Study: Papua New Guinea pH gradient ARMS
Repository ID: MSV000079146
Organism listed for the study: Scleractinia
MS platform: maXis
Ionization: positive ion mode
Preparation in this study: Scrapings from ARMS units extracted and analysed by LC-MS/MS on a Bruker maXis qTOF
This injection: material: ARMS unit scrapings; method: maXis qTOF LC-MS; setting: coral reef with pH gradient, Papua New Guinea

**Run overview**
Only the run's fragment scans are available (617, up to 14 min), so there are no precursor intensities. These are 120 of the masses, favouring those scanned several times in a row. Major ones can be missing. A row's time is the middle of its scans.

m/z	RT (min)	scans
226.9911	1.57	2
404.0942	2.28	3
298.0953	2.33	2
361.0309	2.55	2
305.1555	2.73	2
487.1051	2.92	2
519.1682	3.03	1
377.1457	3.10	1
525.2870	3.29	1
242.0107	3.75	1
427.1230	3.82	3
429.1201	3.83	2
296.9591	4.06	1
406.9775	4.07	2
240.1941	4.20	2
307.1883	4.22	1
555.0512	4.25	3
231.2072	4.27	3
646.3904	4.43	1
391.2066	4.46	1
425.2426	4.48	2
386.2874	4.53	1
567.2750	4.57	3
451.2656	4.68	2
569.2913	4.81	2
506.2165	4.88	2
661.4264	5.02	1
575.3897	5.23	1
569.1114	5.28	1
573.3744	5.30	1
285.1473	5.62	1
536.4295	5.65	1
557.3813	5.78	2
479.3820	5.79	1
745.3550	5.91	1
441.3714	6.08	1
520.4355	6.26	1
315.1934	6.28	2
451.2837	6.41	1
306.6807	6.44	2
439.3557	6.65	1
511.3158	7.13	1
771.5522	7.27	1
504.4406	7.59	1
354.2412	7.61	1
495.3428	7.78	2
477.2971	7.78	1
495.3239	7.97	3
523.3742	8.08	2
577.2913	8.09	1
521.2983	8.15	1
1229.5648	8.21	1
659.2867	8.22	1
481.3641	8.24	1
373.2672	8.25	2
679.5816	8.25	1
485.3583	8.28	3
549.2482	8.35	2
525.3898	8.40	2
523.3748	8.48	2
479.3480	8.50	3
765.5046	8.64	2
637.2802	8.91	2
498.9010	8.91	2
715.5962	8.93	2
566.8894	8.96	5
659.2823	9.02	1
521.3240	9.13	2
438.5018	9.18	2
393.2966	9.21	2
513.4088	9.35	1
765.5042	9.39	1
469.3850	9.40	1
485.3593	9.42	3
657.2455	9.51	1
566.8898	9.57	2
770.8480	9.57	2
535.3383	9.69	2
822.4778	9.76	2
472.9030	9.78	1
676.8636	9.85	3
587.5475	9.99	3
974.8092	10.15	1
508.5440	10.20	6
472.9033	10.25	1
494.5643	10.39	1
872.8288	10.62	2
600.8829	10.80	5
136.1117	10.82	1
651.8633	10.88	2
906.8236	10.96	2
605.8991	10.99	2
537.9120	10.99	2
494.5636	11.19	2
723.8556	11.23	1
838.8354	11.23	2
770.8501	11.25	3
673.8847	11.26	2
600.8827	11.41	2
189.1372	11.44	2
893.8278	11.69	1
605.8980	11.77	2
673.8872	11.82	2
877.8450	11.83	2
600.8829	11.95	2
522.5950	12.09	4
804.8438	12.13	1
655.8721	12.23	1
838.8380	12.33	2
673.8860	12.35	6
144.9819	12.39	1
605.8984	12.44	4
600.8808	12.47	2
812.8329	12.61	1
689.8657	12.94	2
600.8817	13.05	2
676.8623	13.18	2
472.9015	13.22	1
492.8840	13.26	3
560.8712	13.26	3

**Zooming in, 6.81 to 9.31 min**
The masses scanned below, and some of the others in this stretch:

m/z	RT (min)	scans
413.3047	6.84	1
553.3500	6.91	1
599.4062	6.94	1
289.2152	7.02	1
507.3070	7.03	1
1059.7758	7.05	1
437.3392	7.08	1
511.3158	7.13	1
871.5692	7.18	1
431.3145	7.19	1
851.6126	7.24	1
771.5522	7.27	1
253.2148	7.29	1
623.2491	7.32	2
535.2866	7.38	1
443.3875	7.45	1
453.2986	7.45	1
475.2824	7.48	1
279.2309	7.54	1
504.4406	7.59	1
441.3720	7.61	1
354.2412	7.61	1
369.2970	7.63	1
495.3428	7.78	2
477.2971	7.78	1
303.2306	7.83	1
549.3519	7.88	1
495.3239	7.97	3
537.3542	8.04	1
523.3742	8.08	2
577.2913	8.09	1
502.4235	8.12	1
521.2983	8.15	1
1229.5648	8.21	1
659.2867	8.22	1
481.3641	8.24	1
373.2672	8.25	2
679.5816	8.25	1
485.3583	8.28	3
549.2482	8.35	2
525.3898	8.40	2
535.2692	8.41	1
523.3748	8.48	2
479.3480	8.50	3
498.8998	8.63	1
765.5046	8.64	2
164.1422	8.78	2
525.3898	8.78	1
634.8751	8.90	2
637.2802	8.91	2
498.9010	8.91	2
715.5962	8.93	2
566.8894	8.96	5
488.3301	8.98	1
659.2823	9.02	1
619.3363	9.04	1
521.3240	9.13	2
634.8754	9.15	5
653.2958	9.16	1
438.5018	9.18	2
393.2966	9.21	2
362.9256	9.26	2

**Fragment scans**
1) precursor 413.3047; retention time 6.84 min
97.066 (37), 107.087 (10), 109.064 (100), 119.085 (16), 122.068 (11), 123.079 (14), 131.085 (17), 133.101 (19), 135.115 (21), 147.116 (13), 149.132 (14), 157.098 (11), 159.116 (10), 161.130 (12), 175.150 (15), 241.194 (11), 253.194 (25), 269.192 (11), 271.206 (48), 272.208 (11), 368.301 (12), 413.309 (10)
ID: C27H41O3+; most likely C27H40O3 as [M+H]+. No structure assigned.
Ranked candidates for C27H40O3 [M+H]+: CC1CCC(C(C)C2CCC3C4CCC5=CC(=O)CCC5(C)C4CCC23C)OC1=O 0.42 | CC(CCCC(C)C1C=CC2C3CCC4=CC(=O)CCC4(C)C3CCC12C)C(=O)O 0.08 | Testosterone cypionate, CC12CCC(=O)C=C1CCC1C2CCC2(C)C(OC(=O)CCC3CCCC3)CCC12 0.06 | CC(C=CC(=O)C(C)(C)O)C1CCC2C3CC=C4CC(=O)CCC4(C)C3CCC12C (in silico) 0.03 | something else 0.41
Assigned peaks: 97.066: C6H9O+ | 107.087: C8H11+ | 109.064: C7H9O+ | 119.085: C9H11+ | 123.079: C8H11O+ | 131.085: C10H11+ | 133.101: C10H13+ | 135.115: C10H15+ | 147.116: C11H15+ | 149.132: C11H17+ | 159.116: C12H15+ | 161.130: C12H17+ | 241.194: C18H25+ | 253.194: C19H25+ | 269.192: C19H25O+ | 271.206: C19H27O+

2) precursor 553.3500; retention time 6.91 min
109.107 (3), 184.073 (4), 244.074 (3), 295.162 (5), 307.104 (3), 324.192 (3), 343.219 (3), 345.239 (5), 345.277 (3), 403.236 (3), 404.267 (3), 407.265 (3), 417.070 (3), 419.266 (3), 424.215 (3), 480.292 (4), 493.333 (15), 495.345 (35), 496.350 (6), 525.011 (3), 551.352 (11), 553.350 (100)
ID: Best ion formula, uncertain: C32H50NaO6+.
Assigned peaks: 493.333: C32H45O4+ | 553.350: C32H50NaO6+ (precursor)

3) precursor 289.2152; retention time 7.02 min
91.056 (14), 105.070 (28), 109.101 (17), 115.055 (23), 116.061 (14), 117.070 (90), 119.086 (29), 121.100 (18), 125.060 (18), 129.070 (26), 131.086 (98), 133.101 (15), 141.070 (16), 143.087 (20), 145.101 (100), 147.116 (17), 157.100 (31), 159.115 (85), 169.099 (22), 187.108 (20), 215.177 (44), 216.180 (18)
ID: The ion is C19H29O2+.
Assigned peaks: 105.070: C8H9+ | 109.101: C8H13+ | 115.055: C9H7+ | 117.070: C9H9+ | 119.086: C9H11+ | 121.100: C9H13+ | 125.060: C7H9O2+ | 129.070: C10H9+ | 131.086: C10H11+ | 133.101: C10H13+ | 141.070: C11H9+ | 143.087: C11H11+ | 145.101: C11H13+ | 147.116: C11H15+ | 157.100: C12H13+ | 159.115: C12H15+ | 215.177: C16H23+ (loss of C3H6O2)

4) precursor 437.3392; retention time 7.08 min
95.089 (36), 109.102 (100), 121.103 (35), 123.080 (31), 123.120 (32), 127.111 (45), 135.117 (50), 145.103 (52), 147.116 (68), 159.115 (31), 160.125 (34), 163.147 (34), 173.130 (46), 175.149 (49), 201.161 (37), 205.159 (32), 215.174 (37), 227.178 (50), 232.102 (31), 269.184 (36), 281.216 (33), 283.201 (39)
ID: Best ion formula, uncertain: C30H45O2+.
Assigned peaks: 109.102: C8H13+ | 123.080: C8H11O+ | 127.111: C8H15O+ | 135.117: C10H15+ | 145.103: C11H13+ | 147.116: C11H15+ | 159.115: C12H15+ | 163.147: C12H19+ | 173.130: C13H17+ | 175.149: C13H19+ | 201.161: C15H21+ | 205.159: C14H21O+ | 227.178: C17H23+

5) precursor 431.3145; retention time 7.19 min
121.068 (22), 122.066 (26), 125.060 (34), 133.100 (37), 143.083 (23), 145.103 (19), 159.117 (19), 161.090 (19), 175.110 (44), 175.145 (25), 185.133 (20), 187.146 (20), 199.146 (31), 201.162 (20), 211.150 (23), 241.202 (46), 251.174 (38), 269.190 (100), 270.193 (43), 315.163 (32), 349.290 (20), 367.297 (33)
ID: Best ion formula, uncertain: C27H43O4+.
Assigned peaks: 125.060: C7H9O2+ | 133.100: C10H13+ | 145.103: C11H13+ | 159.117: C12H15+ | 175.110: C12H15O+ | 185.133: C14H17+ | 187.146: C14H19+ | 199.146: C15H19+ | 201.162: C15H21+ | 211.150: C16H19+ | 269.190: C19H25O+ | 349.290: C26H37+ | 367.297: C26H39O+ (loss of CH2O2 + H2O)

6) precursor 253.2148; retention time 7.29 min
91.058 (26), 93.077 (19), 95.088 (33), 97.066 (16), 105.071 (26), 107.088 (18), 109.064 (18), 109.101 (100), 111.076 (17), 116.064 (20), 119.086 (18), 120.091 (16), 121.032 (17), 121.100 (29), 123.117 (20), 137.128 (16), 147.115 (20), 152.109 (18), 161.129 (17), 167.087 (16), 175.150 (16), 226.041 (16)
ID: Best ion formula, uncertain: C16H29O2+. Much of the strong signal is not assigned to this ion.

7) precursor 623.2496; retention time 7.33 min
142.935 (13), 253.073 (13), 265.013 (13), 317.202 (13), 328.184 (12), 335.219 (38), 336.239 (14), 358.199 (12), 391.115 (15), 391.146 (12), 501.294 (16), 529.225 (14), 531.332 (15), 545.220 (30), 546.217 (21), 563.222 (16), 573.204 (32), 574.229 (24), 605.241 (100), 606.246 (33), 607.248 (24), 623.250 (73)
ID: Best ion formula, uncertain: C35H35N4O7+.

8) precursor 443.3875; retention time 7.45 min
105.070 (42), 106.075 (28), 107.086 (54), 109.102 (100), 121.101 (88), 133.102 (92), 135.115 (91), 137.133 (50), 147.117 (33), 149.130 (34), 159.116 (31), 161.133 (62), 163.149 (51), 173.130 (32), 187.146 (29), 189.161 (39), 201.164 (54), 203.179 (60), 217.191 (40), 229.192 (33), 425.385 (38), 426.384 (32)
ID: The ion is C30H51O2+.
Assigned peaks: 105.070: C8H9+ | 107.086: C8H11+ | 109.102: C8H13+ | 121.101: C9H13+ | 133.102: C10H13+ | 135.115: C10H15+ | 137.133: C10H17+ | 147.117: C11H15+ | 159.116: C12H15+ | 161.133: C12H17+ | 163.149: C12H19+ | 187.146: C14H19+ | 189.161: C14H21+ | 201.164: C15H21+ | 203.179: C15H23+ | 229.192: C17H25+

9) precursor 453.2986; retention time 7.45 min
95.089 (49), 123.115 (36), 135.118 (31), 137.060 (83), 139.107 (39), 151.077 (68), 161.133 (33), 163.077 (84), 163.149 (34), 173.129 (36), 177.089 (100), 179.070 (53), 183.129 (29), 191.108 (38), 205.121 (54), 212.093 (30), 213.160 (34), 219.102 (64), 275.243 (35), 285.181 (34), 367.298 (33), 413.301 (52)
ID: Best ion formula, uncertain: C29H41O4+. This scan alone may not settle the call.
Ranked candidates: dihydrocelastrol, Cc1c(O)c(O)cc2c1CC=C1C2(C)CCC2(C)C3CC(C)(C(=O)O)CCC3(C)CCC12C as [M+H]+ 0.14 | Chabrolobenzoquinone H, CC(=O)OC(CCC(C)=CCCC(C)=CCC1=CC(=O)C(C)=CC1=O)C(C)(O)CCC=C(C)C as [M+H-H2O]+ 0.03 | something else 0.83
Assigned peaks: 135.118: C10H15+ | 137.060: C8H9O2+ | 151.077: C9H11O2+ | 161.133: C12H17+ | 163.149: C12H19+ | 177.089: C11H13O2+ | 179.070: C10H11O3+ | 191.108: C12H15O2+ | 205.121: C13H17O2+ | 219.102: C13H15O3+ | 285.181: C19H25O2+ | 367.298: C26H39O+ (loss of C3H2O3)

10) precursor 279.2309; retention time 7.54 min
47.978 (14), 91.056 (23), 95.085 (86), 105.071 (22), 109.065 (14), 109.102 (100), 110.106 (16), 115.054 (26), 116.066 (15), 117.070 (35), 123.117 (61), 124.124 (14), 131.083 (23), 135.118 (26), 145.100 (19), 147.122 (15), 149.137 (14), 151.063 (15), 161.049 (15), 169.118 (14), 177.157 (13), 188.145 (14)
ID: The ion is C18H31O2+.
Assigned peaks: 91.056: C7H7+ | 95.085: C7H11+ | 105.071: C8H9+ | 109.065: C7H9O+ | 109.102: C8H13+ | 115.054: C9H7+ | 117.070: C9H9+ | 123.117: C9H15+ | 135.118: C10H15+ | 145.100: C11H13+

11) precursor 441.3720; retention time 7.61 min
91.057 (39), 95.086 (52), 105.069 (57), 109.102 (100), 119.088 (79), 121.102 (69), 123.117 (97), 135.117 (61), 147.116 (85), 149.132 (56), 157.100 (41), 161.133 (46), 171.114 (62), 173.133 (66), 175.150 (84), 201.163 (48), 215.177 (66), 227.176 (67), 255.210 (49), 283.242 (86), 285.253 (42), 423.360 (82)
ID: The ion is C30H49O2+.
Assigned peaks: 95.086: C7H11+ | 105.069: C8H9+ | 109.102: C8H13+ | 121.102: C9H13+ | 123.117: C9H15+ | 135.117: C10H15+ | 147.116: C11H15+ | 149.132: C11H17+ | 157.100: C12H13+ | 161.133: C12H17+ | 173.133: C13H17+ | 201.163: C15H21+ | 215.177: C16H23+ | 255.210: C19H27+ | 283.242: C21H31+ | 423.360: C30H47O+ (loss of H2O)

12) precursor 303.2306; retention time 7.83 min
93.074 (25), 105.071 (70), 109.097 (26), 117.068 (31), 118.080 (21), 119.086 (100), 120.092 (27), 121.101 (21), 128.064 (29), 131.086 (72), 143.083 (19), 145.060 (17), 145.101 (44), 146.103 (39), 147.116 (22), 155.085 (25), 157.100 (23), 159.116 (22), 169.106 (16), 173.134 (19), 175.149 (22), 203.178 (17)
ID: The ion is C20H31O2+.
Assigned peaks: 105.071: C8H9+ | 117.068: C9H9+ | 119.086: C9H11+ | 121.101: C9H13+ | 131.086: C10H11+ | 145.101: C11H13+ | 147.116: C11H15+ | 155.085: C12H11+ | 157.100: C12H13+ | 159.116: C12H15+ | 173.134: C13H17+ | 175.149: C13H19+ | 203.178: C15H23+

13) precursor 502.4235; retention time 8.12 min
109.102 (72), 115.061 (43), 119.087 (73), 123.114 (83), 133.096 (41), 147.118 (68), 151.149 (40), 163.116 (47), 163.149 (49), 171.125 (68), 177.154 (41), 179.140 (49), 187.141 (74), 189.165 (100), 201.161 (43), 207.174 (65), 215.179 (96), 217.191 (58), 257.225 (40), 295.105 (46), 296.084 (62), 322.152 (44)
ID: Best ion formula, uncertain: C32H56NO3+.
Assigned peaks: 109.102: C8H13+ | 147.118: C11H15+ | 151.149: C11H19+ | 163.149: C12H19+ | 179.140: C12H19O+ | 189.165: C14H21+ | 207.174: C14H23O+ | 215.179: C16H23+ | 257.225: C19H29+

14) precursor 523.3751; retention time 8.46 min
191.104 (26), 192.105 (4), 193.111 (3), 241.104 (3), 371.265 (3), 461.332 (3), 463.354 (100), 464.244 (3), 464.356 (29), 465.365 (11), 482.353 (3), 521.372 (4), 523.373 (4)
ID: Best ion formula, uncertain: C32H52NaO4+.
Assigned peaks: 463.354: C30H48NaO2+ (loss of C2H4O2) | 465.365: C30H50NaO2+ (loss of C2H2O2) | 523.373: C32H52NaO4+ (precursor)

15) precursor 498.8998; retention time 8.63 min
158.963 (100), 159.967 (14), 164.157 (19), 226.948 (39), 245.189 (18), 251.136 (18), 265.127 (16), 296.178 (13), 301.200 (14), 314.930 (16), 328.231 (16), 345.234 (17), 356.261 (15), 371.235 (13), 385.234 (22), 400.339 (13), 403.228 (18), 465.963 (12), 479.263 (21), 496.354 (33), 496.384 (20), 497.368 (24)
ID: Likely salt cluster ion. This scan alone may not settle the call.

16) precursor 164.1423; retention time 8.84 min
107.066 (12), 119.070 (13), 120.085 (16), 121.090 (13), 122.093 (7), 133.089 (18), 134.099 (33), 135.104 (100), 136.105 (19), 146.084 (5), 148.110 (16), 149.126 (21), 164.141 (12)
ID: C11H18N+; most likely C11H17N as [M+H]+. No structure assigned.

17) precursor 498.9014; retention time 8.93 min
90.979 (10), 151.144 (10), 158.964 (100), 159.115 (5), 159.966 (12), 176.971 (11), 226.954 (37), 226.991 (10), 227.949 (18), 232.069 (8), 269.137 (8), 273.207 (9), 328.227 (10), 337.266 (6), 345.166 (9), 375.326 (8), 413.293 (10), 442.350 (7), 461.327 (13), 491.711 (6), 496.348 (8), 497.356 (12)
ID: Likely salt cluster ion. This scan alone may not settle the call.

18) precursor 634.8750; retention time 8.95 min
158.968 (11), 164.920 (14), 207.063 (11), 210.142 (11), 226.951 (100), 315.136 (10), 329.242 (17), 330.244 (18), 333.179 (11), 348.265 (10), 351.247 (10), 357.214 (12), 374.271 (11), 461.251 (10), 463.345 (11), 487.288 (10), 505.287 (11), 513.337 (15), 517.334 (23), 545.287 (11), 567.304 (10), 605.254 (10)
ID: Likely salt cluster ion. This scan alone may not settle the call.

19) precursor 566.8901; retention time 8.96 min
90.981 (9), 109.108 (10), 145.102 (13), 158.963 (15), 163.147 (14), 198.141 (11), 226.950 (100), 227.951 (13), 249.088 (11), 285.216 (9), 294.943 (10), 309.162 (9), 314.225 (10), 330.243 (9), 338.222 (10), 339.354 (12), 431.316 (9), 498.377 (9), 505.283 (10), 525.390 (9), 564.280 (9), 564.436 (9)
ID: Likely salt cluster ion. This scan alone may not settle the call.

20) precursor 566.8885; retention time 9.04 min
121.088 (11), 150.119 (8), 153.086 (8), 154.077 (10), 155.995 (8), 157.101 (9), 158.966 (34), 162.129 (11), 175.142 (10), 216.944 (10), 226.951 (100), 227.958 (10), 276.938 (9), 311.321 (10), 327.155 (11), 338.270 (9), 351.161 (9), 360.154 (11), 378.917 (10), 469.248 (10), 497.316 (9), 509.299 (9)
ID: Likely salt cluster ion. This scan alone may not settle the call.

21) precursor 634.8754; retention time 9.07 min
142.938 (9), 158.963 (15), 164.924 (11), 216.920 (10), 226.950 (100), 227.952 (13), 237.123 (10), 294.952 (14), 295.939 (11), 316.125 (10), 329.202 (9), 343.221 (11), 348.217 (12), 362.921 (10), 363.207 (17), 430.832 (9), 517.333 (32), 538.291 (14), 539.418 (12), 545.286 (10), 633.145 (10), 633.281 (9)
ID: Likely salt cluster ion. This scan alone may not settle the call.

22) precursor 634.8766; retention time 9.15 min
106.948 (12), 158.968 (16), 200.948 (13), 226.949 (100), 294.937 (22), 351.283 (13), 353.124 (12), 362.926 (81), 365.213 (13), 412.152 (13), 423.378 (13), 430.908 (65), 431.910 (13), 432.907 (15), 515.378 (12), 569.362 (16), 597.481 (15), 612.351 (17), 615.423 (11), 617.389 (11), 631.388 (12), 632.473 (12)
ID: Likely salt cluster ion. This scan alone may not settle the call.

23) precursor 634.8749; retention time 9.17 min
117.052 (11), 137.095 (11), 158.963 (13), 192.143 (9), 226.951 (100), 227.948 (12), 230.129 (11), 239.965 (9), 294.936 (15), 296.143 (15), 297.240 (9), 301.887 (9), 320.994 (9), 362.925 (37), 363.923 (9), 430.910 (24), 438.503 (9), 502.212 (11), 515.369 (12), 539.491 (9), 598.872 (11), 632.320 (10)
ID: Likely salt cluster ion. This scan alone may not settle the call.

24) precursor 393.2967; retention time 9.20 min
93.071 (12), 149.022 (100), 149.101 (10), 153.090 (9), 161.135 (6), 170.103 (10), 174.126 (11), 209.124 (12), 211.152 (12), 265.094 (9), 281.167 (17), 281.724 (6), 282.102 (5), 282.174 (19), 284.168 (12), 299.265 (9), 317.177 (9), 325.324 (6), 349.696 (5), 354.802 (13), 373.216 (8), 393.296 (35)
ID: The ion is C22H42NaO4+. This scan alone may not settle the call.

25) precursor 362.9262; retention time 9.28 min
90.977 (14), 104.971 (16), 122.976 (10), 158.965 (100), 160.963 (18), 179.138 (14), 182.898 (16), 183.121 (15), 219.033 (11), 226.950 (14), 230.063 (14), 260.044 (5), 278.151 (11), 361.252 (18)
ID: Likely salt cluster ion. This scan alone may not settle the call.

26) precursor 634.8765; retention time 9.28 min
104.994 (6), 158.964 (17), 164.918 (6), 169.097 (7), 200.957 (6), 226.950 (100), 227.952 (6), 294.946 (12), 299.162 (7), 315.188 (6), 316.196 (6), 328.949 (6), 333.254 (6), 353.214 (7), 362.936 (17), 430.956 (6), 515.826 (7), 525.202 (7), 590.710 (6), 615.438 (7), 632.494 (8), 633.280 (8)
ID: Likely salt cluster ion. This scan alone may not settle the call.

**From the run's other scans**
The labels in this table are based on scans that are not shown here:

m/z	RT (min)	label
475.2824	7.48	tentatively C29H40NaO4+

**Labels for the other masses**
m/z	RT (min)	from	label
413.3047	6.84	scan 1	probably C27H40O3 [M+H]+
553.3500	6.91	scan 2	tentatively C32H50NaO6+
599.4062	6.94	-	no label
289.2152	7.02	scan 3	C19H29O2+
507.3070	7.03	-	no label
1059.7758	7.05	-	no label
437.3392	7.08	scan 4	tentatively C30H45O2+
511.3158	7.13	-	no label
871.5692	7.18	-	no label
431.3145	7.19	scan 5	tentatively C27H43O4+
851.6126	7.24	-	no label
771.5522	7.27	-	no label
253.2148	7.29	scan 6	tentatively C16H29O2+ (the spectrum may be mixed)
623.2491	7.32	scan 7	tentatively C35H35N4O7+
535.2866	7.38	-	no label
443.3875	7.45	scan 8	C30H51O2+
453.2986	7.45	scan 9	tentatively C29H41O4+
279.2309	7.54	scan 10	C18H31O2+
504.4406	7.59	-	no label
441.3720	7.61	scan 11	C30H49O2+
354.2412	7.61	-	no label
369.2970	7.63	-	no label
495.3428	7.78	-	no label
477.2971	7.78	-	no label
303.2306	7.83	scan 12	C20H31O2+
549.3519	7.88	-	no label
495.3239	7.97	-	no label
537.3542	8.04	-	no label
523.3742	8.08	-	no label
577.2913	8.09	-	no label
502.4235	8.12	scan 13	tentatively C32H56NO3+
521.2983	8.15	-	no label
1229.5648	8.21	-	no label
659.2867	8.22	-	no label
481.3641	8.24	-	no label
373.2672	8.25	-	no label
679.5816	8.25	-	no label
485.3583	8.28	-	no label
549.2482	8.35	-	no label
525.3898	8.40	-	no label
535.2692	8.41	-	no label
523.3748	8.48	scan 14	tentatively C32H52NaO4+
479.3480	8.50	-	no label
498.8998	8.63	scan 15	probably a salt cluster ion
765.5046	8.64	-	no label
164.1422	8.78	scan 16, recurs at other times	probably C11H17N [M+H]+ (perhaps background, or a peak's tail)
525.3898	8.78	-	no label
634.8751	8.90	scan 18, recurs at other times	probably a salt cluster ion (perhaps background, or a peak's tail)
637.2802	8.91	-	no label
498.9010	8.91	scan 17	probably a salt cluster ion
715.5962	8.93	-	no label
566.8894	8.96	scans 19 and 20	probably a salt cluster ion
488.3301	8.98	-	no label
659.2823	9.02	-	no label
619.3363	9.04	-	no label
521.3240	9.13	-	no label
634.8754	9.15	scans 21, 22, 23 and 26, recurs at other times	probably a salt cluster ion (perhaps background, or a peak's tail)
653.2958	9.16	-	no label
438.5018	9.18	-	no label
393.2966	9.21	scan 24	probably C22H42NaO4+
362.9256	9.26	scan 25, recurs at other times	probably a salt cluster ion (perhaps background, or a peak's tail)